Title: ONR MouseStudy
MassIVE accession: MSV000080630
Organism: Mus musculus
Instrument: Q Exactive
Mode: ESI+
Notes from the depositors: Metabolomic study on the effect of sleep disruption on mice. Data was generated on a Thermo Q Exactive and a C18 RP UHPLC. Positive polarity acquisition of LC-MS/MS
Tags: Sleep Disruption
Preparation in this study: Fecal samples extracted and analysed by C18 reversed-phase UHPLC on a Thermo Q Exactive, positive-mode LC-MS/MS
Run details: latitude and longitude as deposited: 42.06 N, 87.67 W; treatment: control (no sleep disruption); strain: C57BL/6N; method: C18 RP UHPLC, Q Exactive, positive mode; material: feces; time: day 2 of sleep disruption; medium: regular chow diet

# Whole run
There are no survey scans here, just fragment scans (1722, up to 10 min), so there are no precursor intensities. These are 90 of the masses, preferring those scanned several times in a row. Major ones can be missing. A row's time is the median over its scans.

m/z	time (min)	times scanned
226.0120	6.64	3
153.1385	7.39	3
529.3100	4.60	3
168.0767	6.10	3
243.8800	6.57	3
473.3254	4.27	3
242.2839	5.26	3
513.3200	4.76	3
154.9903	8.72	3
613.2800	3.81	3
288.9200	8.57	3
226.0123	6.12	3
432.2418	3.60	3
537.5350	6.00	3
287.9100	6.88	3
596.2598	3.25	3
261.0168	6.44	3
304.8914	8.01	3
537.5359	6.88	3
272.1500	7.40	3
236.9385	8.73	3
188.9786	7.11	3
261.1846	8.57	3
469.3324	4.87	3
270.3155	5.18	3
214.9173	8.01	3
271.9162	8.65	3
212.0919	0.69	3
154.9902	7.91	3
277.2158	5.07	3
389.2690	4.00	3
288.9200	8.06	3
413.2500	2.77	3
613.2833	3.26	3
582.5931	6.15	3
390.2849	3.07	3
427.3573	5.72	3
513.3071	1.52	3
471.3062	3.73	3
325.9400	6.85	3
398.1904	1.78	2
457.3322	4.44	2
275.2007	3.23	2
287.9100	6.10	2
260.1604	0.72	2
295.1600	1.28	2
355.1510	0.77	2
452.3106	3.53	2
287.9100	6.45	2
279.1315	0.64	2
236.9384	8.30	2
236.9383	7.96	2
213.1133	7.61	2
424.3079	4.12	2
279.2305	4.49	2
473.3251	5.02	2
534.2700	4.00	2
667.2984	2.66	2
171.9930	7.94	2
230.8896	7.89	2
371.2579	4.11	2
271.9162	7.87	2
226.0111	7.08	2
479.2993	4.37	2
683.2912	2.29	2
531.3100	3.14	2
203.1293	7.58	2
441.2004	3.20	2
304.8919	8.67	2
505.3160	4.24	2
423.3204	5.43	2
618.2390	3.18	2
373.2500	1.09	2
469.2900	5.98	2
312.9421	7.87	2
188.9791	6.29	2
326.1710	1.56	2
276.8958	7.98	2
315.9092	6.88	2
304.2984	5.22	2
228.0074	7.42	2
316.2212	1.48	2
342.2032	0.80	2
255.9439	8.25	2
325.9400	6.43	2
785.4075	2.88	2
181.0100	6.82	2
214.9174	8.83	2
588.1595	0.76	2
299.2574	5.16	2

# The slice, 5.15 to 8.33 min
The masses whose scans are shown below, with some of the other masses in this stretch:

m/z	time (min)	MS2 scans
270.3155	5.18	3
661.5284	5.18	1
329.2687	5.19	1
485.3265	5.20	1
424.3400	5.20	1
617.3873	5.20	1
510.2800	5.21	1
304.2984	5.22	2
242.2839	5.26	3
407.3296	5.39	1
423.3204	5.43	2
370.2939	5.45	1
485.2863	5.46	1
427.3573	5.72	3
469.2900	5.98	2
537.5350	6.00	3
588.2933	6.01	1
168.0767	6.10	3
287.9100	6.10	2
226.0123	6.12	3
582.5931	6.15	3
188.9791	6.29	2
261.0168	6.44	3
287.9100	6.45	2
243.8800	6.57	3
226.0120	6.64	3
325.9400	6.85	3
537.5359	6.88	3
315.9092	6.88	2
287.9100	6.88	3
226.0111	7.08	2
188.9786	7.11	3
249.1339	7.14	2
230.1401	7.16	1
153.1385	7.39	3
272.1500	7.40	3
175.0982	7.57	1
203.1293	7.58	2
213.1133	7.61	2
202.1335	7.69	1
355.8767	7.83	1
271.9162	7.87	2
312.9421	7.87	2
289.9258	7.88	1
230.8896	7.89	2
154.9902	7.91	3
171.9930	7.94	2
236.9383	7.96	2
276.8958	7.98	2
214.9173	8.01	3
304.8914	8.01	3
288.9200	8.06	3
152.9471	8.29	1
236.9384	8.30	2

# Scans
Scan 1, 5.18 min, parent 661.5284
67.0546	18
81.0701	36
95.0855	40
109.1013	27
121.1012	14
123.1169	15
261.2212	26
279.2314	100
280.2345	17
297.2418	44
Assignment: Candidate ion formulas, none certain: C36H74N2O6P+, score 0.32; C37H73O9+, score 0.18. By mass alone: 123.1169 C9H15+, 109.1013 C8H13+, 95.0855 C7H11+, 81.0701 C6H9+, 67.0546 C5H7+.

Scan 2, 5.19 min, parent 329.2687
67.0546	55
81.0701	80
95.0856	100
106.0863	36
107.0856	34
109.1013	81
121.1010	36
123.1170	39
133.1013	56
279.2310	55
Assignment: By mass alone: 123.1170 C9H15+, 109.1013 C8H13+, 95.0856 C7H11+, 81.0701 C6H9+, 67.0546 C5H7+.

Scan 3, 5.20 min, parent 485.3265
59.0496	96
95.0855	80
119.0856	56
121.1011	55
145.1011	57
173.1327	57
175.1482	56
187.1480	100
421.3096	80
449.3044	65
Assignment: Losses from the precursor: 2 H2O to 449.3044, CH2O2 + H2O to 421.3096. By mass alone: 173.1327 C13H17+, 145.1011 C11H13+, 119.0856 C9H11+, 95.0855 C7H11+, 59.0496 C3H7O+.

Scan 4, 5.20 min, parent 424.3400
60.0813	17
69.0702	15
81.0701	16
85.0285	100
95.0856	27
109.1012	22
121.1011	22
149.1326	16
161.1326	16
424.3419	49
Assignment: Tentative composition C25H46NO4+. Confidence 0.90.

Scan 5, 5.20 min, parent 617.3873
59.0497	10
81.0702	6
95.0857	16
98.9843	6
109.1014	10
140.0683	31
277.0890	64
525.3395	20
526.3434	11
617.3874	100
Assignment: Ion C30H58NaO11+, likely [M+Na]+ of C30H58O11; structure open. This ion alone may not settle the call. Confidence 0.73.

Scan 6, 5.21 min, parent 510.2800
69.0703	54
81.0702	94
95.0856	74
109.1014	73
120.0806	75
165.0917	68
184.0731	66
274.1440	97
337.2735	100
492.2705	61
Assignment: Candidate ion formulas, none certain: C28H41NNaO6+, score 0.22; C25H40N3O8+, score 0.19. Losses from the precursor: H2O to 492.2705. By mass alone: 120.0806 C8H10N+, 109.1014 C8H13+, 95.0856 C7H11+, 81.0702 C6H9+, 69.0703 C5H9+. Possible markers: 120.0806 (phenylalanine immonium).

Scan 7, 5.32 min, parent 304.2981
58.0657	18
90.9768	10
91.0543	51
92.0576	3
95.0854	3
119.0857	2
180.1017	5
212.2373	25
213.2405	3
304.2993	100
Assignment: Likely Benzododecinium, CCCCCCCCCCCC[N+](C)(C)Cc1ccccc1 or a close isomer (C21H38N, [M]+). Confidence 0.78. Class: Benzene and substituted derivatives.

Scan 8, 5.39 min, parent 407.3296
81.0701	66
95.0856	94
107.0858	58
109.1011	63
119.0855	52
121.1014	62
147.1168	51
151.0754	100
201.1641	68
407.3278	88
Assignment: Ion formula C29H43O+; adduct and structure open. Confidence 0.94.

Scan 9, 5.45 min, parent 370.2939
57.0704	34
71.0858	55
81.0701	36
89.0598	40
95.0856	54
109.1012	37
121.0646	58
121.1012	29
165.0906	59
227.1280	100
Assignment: Ion formula C21H40NO4+; adduct and structure open. This scan alone may not settle the call. Confidence 0.98.

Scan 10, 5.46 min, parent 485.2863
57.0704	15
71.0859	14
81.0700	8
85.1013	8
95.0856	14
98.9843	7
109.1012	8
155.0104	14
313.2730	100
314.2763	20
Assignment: Tentatively the lipid LPG 16:0 (C22H45O9P, [M+H]+). Confidence 0.65.

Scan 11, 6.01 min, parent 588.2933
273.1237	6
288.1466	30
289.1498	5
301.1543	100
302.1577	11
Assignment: Candidate ion formulas, none certain: C28H47NO10P+, score 0.09.

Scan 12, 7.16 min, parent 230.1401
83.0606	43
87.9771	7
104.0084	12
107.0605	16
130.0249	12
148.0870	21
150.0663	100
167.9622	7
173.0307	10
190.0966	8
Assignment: Tentative composition C12H16N5+. This spectrum alone may not be enough to confirm it. Much of the strong signal is not assigned to this ion.

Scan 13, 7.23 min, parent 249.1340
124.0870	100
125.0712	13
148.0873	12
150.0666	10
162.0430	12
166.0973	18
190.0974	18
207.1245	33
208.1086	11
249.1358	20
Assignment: Level 4: C12H17N4O2+.

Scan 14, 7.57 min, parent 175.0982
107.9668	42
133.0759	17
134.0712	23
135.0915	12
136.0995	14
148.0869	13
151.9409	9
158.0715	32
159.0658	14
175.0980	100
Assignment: Fragments: 158.0715 C9H8N3+, 134.0712 C7H8N3+. Tentative composition C9H11N4+. Confidence 0.58.

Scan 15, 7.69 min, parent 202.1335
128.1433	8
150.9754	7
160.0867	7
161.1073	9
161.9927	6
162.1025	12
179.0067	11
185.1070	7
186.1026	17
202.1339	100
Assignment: Ion formula C12H16N3+; adduct and structure open. Confidence 0.91.

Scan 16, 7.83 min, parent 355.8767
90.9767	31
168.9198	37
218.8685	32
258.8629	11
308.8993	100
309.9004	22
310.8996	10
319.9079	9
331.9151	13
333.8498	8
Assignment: Reads as inorganic or metal-containing ion. Confidence 0.80.

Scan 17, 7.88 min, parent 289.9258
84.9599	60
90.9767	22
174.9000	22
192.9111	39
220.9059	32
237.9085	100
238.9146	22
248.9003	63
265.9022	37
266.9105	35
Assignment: Reads as inorganic or metal-containing ion. Confidence 0.80.

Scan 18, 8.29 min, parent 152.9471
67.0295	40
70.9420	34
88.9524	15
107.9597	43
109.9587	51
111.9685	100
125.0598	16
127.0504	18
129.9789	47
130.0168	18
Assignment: Unassigned.

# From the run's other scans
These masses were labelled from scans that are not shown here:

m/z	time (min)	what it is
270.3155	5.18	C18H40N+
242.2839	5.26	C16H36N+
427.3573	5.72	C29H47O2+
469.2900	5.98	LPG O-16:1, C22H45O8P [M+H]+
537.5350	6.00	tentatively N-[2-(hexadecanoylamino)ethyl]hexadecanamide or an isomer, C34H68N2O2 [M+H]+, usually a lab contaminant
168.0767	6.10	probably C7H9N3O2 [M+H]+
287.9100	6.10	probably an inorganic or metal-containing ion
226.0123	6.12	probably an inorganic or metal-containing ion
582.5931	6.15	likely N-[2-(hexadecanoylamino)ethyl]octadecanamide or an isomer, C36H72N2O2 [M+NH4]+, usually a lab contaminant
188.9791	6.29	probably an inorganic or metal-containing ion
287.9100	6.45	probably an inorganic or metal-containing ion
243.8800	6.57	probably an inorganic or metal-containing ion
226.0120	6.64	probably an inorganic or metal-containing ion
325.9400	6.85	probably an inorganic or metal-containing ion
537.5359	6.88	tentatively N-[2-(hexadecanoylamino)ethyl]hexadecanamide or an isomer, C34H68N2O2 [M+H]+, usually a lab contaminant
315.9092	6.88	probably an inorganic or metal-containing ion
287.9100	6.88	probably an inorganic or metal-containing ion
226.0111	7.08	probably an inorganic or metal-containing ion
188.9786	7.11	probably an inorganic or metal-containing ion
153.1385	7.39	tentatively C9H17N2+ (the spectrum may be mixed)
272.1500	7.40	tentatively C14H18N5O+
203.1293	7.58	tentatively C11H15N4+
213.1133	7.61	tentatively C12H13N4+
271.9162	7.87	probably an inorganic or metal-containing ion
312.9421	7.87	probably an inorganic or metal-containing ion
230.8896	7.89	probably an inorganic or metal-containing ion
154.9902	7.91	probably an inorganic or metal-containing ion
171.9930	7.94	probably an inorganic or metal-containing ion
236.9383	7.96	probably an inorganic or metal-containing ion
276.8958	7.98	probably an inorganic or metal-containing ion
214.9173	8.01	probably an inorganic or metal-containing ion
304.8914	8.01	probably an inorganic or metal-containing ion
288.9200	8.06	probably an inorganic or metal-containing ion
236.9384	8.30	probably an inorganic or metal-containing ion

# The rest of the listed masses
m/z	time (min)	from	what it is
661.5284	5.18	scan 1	unknown
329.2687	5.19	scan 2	unknown
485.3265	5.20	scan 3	unknown
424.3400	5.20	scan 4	tentatively C25H46NO4+
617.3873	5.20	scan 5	probably C30H58O11 [M+Na]+
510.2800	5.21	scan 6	unknown
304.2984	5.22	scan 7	likely Benzododecinium or an isomer, C21H38N [M]+, usually a lab contaminant
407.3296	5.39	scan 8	C29H43O+
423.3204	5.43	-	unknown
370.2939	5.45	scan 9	probably C21H40NO4+
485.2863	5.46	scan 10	tentatively LPG 16:0, C22H45O9P [M+H]+
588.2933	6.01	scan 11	unknown
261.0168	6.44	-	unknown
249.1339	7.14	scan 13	C12H17N4O2+
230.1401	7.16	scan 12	tentatively C12H16N5+ (the spectrum may be mixed)
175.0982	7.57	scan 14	tentatively C9H11N4+
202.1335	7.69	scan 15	C12H16N3+
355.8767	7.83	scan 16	probably an inorganic or metal-containing ion
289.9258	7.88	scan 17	probably an inorganic or metal-containing ion
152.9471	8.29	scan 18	unknown